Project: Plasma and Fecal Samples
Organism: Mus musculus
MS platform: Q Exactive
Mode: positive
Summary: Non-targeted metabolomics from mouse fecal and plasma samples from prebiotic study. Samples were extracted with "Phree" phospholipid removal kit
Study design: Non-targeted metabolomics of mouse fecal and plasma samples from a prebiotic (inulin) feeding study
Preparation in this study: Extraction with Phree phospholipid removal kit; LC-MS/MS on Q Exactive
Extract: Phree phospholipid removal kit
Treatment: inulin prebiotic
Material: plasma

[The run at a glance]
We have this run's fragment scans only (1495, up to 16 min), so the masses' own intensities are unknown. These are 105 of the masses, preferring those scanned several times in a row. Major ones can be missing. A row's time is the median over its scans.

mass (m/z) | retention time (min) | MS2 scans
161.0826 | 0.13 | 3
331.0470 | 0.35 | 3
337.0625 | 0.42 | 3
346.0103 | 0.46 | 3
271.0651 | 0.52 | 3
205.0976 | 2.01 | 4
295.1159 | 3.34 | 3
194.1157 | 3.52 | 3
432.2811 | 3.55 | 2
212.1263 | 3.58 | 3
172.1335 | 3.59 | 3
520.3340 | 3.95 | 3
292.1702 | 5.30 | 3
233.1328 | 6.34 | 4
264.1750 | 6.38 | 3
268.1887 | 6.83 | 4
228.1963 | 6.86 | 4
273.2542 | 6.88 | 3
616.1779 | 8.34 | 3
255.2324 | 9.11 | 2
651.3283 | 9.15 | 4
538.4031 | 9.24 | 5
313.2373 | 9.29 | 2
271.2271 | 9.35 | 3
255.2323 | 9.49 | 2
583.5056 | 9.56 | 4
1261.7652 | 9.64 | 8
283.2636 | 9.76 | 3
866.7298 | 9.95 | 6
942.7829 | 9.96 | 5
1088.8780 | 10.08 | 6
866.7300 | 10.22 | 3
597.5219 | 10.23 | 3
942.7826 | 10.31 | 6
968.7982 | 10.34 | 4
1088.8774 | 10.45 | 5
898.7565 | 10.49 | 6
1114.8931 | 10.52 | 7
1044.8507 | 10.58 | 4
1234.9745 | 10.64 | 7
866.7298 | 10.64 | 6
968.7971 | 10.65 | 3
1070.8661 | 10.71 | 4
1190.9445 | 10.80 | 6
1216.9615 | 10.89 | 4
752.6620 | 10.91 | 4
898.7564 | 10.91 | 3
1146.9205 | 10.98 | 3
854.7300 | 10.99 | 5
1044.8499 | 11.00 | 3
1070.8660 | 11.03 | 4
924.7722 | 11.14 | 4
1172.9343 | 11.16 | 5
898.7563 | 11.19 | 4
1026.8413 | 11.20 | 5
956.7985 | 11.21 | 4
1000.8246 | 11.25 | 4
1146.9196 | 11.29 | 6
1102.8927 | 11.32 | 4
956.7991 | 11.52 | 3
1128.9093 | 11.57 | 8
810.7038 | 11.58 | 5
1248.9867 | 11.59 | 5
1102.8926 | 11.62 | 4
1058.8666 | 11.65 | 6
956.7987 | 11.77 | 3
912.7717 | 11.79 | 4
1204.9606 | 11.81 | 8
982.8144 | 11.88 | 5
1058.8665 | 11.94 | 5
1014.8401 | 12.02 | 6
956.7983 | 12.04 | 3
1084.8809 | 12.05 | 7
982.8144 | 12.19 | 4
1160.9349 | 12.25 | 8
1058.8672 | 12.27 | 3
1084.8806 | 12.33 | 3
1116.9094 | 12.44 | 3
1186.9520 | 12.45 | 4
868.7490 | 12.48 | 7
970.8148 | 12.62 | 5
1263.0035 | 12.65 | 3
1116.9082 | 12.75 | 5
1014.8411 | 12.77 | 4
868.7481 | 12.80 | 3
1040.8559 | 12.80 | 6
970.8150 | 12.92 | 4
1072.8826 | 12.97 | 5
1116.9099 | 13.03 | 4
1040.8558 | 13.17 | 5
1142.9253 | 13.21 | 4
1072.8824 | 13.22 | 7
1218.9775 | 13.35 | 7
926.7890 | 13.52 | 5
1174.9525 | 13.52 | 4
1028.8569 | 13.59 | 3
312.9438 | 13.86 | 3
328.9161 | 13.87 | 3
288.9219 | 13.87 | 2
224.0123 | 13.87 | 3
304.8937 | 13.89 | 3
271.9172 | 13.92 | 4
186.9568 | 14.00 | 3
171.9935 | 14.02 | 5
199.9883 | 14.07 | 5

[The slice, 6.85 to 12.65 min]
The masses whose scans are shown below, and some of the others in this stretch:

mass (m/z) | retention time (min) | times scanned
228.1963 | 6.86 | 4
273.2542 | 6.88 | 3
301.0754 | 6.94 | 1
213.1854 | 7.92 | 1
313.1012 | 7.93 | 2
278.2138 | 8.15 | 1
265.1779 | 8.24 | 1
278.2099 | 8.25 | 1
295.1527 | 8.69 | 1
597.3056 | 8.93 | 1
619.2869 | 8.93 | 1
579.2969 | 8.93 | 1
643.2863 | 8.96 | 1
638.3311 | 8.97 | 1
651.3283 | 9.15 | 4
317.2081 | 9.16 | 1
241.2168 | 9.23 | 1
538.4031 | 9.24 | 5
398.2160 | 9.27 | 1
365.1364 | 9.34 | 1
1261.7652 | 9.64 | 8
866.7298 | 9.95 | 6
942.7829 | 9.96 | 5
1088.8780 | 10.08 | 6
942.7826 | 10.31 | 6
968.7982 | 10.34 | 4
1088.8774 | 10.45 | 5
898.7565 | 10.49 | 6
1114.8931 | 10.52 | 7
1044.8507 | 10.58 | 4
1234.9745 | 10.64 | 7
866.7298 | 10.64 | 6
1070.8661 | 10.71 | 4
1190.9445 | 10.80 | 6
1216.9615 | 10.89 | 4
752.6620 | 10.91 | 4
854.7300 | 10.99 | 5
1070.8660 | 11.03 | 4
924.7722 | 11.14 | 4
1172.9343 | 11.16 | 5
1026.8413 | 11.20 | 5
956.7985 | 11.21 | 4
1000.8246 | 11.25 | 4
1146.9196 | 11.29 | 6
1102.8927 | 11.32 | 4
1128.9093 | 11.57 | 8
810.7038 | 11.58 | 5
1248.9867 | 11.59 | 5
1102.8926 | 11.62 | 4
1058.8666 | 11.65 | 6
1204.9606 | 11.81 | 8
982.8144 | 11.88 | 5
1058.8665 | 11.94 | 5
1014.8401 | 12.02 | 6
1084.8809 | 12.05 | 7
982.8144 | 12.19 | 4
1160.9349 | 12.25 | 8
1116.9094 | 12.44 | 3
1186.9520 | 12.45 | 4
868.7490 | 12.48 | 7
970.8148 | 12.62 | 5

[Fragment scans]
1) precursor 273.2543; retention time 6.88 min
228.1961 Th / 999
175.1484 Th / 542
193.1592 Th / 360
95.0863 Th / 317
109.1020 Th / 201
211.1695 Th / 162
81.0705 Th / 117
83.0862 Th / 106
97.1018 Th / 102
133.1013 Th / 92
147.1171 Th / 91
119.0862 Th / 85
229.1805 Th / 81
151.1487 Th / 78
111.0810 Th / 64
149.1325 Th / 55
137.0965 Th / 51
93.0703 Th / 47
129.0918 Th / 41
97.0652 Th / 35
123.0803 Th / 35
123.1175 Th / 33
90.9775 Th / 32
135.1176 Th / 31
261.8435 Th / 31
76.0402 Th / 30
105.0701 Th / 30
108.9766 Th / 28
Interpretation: Ranked ion formulas (unconfirmed): C15H33N2O2+, score 0.29. Neutral losses: C2H7N to 228.1961. Small ions: 151.1487 C11H19+, 97.1018 C7H13+, 95.0863 C7H11+, 83.0862 C6H11+, 81.0705 C6H9+.

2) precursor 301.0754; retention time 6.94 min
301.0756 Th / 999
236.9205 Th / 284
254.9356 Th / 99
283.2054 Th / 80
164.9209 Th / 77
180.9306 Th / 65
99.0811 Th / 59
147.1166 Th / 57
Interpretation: Tentative composition C14H13N4O2S+. A better scan would help confirm this.

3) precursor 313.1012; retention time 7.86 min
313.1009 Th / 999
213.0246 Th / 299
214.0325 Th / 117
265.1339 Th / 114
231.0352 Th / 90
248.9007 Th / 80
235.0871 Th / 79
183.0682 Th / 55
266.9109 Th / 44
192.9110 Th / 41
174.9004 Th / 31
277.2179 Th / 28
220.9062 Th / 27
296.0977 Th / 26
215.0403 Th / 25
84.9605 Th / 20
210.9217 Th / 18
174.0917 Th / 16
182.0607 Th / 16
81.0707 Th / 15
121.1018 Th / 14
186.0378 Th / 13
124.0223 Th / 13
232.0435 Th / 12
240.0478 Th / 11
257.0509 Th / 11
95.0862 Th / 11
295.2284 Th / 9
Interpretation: Ranked ion formulas (unconfirmed): C17H17N2O2S+, score 0.85. Top candidate: [M+H]+ of C17H16N2O2S. Under C17H17N2O2S+: fragments: 265.1339 C17H17N2O+, 235.0871 C15H11N2O+, 214.0325 C12H8NOS+, 186.0378 C11H8NS+, 182.0607 C12H8NO+, 174.0917 C11H12NO+, 124.0223 C6H6NS+, 121.1018 C9H13+, 81.0707 C6H9+.

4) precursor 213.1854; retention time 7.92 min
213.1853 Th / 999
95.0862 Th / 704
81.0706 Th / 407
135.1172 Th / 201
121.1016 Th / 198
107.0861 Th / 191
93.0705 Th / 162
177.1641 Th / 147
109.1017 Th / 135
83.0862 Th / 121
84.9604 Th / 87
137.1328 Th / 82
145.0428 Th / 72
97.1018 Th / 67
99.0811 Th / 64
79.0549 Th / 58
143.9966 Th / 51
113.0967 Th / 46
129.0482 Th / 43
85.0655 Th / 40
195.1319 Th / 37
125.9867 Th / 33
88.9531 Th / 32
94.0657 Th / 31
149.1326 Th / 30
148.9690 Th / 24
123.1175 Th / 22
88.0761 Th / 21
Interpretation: Likely formula C13H24O2 ([M+H]+, ion C13H25O2+).
Assigned peaks: 213.1853 precursor; 177.1641 C13H21+ loss of 2 H2O; 149.1326 C11H17+; 137.1328 C10H17+ loss of C3H8O2; 135.1172 C10H15+; 113.0967 C7H13O+; 109.1017 C8H13+; 107.0861 C8H11+; 99.0811 C6H11O+; 97.1018 C7H13+; 95.0862 C7H11+; 93.0705 C7H9+; 85.0655 C5H9O+; 83.0862 C6H11+; 81.0706 C6H9+; 79.0549 C6H7+

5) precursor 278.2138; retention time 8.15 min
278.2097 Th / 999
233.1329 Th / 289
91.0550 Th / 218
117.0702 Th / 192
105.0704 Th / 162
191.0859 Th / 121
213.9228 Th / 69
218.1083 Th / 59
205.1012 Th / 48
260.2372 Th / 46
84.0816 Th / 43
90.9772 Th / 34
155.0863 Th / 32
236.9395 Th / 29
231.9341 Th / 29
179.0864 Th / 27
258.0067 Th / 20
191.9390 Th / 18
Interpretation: Small ions: 105.0704 C8H9+, 91.0550 C7H7+. Possible markers: 91.0550 (benzyl or tropylium).

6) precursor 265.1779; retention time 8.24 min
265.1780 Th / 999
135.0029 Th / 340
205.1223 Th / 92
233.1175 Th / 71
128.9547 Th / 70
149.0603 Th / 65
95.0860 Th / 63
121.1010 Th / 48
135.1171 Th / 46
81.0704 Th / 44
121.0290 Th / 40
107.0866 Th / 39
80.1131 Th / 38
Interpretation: Small ions: 95.0860 C7H11+, 81.0704 C6H9+.

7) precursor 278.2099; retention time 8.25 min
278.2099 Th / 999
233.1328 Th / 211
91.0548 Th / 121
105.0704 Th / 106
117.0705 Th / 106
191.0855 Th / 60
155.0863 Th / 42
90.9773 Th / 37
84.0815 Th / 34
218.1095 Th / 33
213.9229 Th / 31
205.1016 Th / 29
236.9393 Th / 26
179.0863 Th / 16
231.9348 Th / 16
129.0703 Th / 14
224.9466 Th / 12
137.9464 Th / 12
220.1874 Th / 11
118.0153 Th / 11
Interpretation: Small ions: 84.0815 C5H10N+. Possible markers: 84.0815 (lysine or pipecolate immonium).

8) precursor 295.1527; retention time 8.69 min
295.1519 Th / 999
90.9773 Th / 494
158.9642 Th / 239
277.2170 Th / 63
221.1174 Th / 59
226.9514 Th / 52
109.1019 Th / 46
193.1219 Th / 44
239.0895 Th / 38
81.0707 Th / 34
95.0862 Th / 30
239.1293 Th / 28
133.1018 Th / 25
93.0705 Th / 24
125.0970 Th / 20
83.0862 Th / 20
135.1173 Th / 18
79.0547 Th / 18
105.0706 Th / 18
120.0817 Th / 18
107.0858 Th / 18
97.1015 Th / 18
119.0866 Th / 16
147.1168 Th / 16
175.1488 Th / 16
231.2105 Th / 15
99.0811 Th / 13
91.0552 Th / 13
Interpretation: Small ions: 133.1018 C10H13+, 109.1019 C8H13+, 95.0862 C7H11+.

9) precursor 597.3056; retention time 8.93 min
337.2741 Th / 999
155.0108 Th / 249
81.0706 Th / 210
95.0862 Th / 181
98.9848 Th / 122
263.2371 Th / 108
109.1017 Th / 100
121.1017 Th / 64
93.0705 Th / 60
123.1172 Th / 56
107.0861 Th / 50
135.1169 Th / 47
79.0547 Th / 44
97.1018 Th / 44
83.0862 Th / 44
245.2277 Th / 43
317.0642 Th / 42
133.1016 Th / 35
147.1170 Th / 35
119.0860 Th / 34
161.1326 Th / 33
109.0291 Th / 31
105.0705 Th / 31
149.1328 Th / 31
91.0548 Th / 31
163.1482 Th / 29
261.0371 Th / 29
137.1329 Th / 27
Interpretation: Tentatively the lipid LPI 18:2 (C27H49O12P, [M+H]+).
Assigned peaks: 337.2741 C21H37O3+; 317.0642 C9H18O10P+; 263.2371 C18H31O+; 245.2277 C18H29+; 155.0108 C3H8O5P+; 135.1169 C10H15+; 123.1172 C9H15+; 121.1017 C9H13+; 109.1017 C8H13+; 107.0861 C8H11+; 98.9848 H4O4P+; 97.1018 C7H13+; 95.0862 C7H11+; 93.0705 C7H9+; 83.0862 C6H11+; 81.0706 C6H9+; 79.0547 C6H7+

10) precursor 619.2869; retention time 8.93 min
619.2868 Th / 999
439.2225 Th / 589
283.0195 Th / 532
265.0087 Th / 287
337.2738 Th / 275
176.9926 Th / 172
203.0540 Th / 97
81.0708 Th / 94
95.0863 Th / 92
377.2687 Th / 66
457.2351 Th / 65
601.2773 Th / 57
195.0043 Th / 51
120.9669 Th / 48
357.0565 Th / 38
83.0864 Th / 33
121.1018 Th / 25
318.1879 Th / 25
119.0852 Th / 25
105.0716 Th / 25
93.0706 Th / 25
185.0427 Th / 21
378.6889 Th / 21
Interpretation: Elutes with scan 9, and the two masses fit one molecule, C27H49O12P, as [M+H]+ there and [M+Na]+ here. Tentatively the lipid LPI 18:2 (C27H49O12P, [M+Na]+).
Assigned peaks: 619.2868 precursor; 601.2773 C27H47NaO11P+ loss of H2O; 439.2225 C21H37NaO6P+; 377.2687 C23H37O4+; 357.0565 C9H19NaO11P+; 337.2738 C21H37O3+; 283.0195 C6H13NaO9P+; 265.0087 C6H11NaO8P+; 203.0540 C6H12NaO6+; 195.0043 C3H9NaO6P+; 176.9926 C3H7NaO5P+; 121.1018 C9H13+; 119.0852 C9H11+; 95.0863 C7H11+; 93.0706 C7H9+; 83.0864 C6H11+; 81.0708 C6H9+

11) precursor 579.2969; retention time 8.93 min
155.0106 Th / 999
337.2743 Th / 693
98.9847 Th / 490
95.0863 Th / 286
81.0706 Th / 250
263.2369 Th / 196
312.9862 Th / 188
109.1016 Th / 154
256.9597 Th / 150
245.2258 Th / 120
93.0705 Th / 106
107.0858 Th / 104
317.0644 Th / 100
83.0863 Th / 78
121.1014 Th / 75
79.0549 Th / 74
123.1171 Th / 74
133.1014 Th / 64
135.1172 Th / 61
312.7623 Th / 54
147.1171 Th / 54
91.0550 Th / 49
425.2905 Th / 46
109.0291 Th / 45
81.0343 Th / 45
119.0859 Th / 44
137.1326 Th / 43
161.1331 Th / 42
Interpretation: Small ions: 147.1171 C11H15+, 135.1172 C10H15+, 133.1014 C10H13+, 123.1171 C9H15+, 121.1014 C9H13+, 109.1016 C8H13+, 107.0858 C8H11+, 93.0705 C7H9+, 81.0706 C6H9+, 79.0549 C6H7+.

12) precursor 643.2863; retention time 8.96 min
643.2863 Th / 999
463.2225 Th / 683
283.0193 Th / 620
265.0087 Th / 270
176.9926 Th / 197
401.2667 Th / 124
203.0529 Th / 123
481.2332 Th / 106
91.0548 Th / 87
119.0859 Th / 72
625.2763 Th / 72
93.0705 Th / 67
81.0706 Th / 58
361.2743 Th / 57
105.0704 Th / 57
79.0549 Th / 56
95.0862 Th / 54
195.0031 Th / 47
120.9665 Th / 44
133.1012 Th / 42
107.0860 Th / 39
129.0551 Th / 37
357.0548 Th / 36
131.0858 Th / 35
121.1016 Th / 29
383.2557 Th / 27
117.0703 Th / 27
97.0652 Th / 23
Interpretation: Tentatively the lipid LPI 20:4 (C29H49O12P, [M+Na]+).
Assigned peaks: 643.2863 precursor; 625.2763 C29H47NaO11P+ loss of H2O; 481.2332 C23H39NaO7P+; 463.2225 C23H37NaO6P+; 361.2743 C23H37O3+; 283.0193 C6H13NaO9P+; 265.0087 C6H11NaO8P+; 203.0529 C6H12NaO6+; 195.0031 C3H9NaO6P+; 176.9926 C3H7NaO5P+; 133.1012 C10H13+; 131.0858 C10H11+; 129.0551 C6H9O3+; 121.1016 C9H13+; 119.0859 C9H11+; 107.0860 C8H11+; 105.0704 C8H9+; 95.0862 C7H11+; 93.0705 C7H9+; 91.0548 C7H7+; 81.0706 C6H9+; 79.0549 C6H7+

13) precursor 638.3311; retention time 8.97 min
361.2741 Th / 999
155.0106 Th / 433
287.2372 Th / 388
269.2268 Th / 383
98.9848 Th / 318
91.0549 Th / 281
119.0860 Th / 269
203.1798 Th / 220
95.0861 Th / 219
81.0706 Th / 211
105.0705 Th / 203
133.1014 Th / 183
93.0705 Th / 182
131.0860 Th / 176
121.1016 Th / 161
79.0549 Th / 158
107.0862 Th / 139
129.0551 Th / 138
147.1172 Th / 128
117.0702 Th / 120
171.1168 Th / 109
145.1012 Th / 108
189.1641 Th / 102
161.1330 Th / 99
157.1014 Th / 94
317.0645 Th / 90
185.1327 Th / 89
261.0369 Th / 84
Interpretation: Elutes with scan 12, and the two masses fit one molecule, C29H49O12P, as [M+Na]+ there and [M+NH4]+ here. Tentatively the lipid LPI 20:4 (C29H49O12P, [M+NH4]+).
Assigned peaks: 361.2741 C23H37O3+; 317.0645 C9H18O10P+; 287.2372 C20H31O+; 269.2268 C20H29+; 261.0369 C6H14O9P+; 203.1798 C15H23+; 189.1641 C14H21+; 185.1327 C14H17+; 171.1168 C13H15+; 161.1330 C12H17+; 157.1014 C12H13+; 155.0106 C3H8O5P+; 147.1172 C11H15+; 145.1012 C11H13+; 133.1014 C10H13+; 131.0860 C10H11+; 129.0551 C6H9O3+; 121.1016 C9H13+; 119.0860 C9H11+; 117.0702 C9H9+; 107.0862 C8H11+; 105.0705 C8H9+; 98.9848 H4O4P+; 95.0861 C7H11+; 93.0705 C7H9+; 91.0549 C7H7+; 81.0706 C6H9+; 79.0549 C6H7+

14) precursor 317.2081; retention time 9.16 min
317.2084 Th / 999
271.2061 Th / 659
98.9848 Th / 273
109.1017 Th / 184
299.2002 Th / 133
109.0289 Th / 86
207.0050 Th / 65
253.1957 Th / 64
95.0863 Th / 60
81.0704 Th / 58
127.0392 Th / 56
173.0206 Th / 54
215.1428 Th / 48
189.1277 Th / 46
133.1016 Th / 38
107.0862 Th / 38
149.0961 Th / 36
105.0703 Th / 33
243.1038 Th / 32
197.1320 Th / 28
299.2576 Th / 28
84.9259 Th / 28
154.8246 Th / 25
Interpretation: Tentative composition C18H30NaO3+. This ion alone may not settle the call.

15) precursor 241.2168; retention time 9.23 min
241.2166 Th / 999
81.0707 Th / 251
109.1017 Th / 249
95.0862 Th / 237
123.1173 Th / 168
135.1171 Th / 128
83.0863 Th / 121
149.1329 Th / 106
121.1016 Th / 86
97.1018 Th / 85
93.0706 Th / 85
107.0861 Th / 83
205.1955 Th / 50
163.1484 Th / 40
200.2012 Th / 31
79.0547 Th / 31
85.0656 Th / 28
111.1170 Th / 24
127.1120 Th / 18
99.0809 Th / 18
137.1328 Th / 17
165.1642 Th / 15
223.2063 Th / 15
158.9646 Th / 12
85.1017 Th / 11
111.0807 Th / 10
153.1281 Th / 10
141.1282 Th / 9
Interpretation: Likely formula C15H28O2 ([M+H]+, ion C15H29O2+).
Assigned peaks: 241.2166 precursor; 223.2063 C15H27O+ loss of H2O; 205.1955 C15H25+ loss of 2 H2O; 165.1642 C12H21+ loss of C3H8O2; 163.1484 C12H19+; 137.1328 C10H17+; 127.1120 C8H15O+; 123.1173 C9H15+; 121.1016 C9H13+; 111.1170 C8H15+; 109.1017 C8H13+; 107.0861 C8H11+; 99.0809 C6H11O+; 97.1018 C7H13+; 95.0862 C7H11+; 93.0706 C7H9+; 85.1017 C6H13+; 85.0656 C5H9O+; 83.0863 C6H11+; 81.0707 C6H9+; 79.0547 C6H7+

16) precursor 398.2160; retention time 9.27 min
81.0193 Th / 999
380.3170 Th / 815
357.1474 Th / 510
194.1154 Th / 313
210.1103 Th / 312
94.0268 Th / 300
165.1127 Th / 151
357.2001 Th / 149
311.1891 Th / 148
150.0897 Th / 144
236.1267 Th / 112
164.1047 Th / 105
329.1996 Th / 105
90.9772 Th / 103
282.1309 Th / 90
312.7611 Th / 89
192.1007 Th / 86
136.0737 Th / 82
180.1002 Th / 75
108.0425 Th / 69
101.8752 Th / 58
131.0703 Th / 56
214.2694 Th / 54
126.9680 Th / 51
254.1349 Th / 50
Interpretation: Small ions: 165.1127 C7H17O4+, 131.0703 C6H11O3+.

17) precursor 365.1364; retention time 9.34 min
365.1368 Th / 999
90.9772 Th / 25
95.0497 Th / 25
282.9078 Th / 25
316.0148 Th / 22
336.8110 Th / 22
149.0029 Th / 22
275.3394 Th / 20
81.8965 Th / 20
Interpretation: The ion is C20H22NaO5+. This ion alone may not settle the call.

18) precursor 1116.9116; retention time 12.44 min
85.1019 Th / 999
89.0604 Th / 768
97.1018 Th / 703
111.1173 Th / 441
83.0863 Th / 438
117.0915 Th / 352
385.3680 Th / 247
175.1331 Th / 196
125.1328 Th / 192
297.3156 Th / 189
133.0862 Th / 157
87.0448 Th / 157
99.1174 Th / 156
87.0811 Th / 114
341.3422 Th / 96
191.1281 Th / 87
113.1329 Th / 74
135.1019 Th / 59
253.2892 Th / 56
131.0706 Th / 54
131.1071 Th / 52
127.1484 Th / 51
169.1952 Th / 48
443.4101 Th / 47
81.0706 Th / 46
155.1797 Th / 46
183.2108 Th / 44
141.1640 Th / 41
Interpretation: Small ions: 135.1019 C6H15O3+, 133.0862 C6H13O3+, 131.1071 C7H15O2+, 131.0706 C6H11O3+, 127.1484 C9H19+, 125.1328 C9H17+, 117.0915 C6H13O2+, 113.1329 C8H17+, 111.1173 C8H15+, 99.1174 C7H15+, 97.1018 C7H13+, 89.0604 C4H9O2+, 87.0811 C5H11O+, 87.0448 C4H7O2+, 85.1019 C6H13+, 83.0863 C6H11+. Possible markers: 133.0862 (polyethylene glycol unit), 89.0604 (polyethylene glycol unit).

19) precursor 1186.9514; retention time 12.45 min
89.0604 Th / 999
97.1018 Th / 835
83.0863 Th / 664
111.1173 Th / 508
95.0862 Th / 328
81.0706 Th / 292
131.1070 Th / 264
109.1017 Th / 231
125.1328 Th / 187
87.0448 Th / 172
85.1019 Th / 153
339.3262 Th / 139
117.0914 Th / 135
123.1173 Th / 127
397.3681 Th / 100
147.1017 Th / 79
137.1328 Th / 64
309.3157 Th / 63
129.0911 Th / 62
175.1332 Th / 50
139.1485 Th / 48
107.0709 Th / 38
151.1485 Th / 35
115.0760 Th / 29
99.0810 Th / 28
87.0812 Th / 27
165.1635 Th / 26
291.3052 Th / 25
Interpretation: Small ions: 147.1017 C7H15O3+, 137.1328 C10H17+, 131.1070 C7H15O2+, 129.0911 C7H13O2+, 125.1328 C9H17+, 123.1173 C9H15+, 117.0914 C6H13O2+, 111.1173 C8H15+, 109.1017 C8H13+, 97.1018 C7H13+, 95.0862 C7H11+, 89.0604 C4H9O2+, 87.0448 C4H7O2+, 85.1019 C6H13+, 83.0863 C6H11+. Possible markers: 89.0604 (polyethylene glycol unit).

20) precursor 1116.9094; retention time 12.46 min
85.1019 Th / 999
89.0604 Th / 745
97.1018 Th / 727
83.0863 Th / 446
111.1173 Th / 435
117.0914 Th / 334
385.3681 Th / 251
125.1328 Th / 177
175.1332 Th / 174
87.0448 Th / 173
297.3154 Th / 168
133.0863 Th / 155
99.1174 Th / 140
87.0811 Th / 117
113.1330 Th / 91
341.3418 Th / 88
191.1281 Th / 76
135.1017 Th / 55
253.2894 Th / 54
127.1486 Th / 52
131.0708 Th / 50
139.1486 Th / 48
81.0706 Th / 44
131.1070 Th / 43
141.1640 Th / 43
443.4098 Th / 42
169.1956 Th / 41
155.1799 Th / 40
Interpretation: Small ions: 135.1017 C6H15O3+, 133.0863 C6H13O3+, 131.0708 C6H11O3+, 127.1486 C9H19+, 125.1328 C9H17+, 117.0914 C6H13O2+, 113.1330 C8H17+, 111.1173 C8H15+, 99.1174 C7H15+, 97.1018 C7H13+, 89.0604 C4H9O2+, 87.0811 C5H11O+, 87.0448 C4H7O2+, 85.1019 C6H13+, 83.0863 C6H11+. Possible markers: 133.0863 (polyethylene glycol unit), 89.0604 (polyethylene glycol unit).

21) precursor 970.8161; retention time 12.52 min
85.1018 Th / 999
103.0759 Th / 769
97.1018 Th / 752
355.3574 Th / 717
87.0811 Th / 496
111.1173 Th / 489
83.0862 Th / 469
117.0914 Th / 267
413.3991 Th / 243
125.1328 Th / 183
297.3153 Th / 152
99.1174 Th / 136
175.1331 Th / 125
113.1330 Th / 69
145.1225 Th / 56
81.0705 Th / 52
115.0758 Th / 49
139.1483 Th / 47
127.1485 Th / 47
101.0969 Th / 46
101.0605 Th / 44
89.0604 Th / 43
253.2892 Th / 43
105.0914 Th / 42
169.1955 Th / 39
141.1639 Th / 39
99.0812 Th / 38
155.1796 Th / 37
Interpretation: Small ions: 145.1225 C8H17O2+, 125.1328 C9H17+, 117.0914 C6H13O2+, 113.1330 C8H17+, 111.1173 C8H15+, 103.0759 C5H11O2+, 99.1174 C7H15+, 97.1018 C7H13+, 87.0811 C5H11O+, 85.1018 C6H13+, 83.0862 C6H11+, 81.0705 C6H9+.

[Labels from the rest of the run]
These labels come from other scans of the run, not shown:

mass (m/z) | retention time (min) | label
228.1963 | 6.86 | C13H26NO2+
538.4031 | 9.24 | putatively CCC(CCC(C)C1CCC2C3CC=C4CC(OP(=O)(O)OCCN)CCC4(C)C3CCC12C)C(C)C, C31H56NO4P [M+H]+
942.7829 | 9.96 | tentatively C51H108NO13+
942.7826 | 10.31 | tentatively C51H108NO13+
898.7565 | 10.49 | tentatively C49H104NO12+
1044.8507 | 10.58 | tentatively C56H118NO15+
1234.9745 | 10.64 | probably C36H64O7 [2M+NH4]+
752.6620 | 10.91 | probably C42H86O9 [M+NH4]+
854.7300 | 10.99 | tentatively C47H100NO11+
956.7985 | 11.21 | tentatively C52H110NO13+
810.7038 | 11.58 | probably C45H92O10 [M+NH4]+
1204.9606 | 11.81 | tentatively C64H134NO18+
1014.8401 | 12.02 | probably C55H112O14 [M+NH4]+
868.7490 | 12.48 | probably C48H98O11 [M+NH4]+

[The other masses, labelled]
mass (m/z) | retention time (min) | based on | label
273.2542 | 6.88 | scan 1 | unassigned
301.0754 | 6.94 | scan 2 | tentatively C14H13N4O2S+
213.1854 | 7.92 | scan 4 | probably C13H24O2 [M+H]+
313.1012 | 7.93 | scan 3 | unassigned
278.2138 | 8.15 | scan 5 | unassigned
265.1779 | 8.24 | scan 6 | unassigned
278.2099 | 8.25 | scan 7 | unassigned
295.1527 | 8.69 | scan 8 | unassigned
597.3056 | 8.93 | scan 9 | tentatively LPI 18:2, C27H49O12P [M+H]+
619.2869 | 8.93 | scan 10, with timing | probably [M+Na]+ of the molecule that gives 597.3056 (tentatively LPI 18:2)
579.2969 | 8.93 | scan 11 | unassigned
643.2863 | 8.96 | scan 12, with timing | probably [M+Na]+ of the molecule that gives 638.3311 (tentatively LPI 20:4)
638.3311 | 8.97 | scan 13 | tentatively LPI 20:4, C29H49O12P [M+NH4]+
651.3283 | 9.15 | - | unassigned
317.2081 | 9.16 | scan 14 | tentatively C18H30NaO3+
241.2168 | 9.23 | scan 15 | probably C15H28O2 [M+H]+
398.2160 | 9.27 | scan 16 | unassigned
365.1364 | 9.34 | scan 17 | probably C20H22NaO5+
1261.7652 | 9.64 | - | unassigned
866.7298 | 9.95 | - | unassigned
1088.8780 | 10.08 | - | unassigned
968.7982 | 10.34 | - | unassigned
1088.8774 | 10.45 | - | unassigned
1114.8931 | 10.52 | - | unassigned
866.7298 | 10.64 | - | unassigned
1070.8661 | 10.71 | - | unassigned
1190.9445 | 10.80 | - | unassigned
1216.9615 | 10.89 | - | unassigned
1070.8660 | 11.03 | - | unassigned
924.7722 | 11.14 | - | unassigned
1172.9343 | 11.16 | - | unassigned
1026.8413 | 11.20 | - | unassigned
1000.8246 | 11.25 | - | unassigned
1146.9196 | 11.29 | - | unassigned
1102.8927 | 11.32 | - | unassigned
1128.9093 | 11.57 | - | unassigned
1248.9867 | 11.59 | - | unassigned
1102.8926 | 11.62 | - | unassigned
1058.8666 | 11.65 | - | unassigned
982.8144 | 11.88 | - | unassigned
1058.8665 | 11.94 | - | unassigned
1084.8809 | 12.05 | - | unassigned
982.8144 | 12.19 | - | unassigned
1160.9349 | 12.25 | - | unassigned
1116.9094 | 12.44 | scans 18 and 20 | unassigned
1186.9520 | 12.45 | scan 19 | unassigned
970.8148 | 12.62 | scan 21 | unassigned

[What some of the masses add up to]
- At 8.93 min, 2 masses probably come from one molecule, tentatively LPI 18:2 (C27H49O12P): 597.3056 [M+H]+ and 619.2869 [M+Na]+.
- At 8.97 min, 2 masses probably come from one molecule, tentatively LPI 20:4 (C29H49O12P): 638.3311 [M+NH4]+ and 643.2863 [M+Na]+.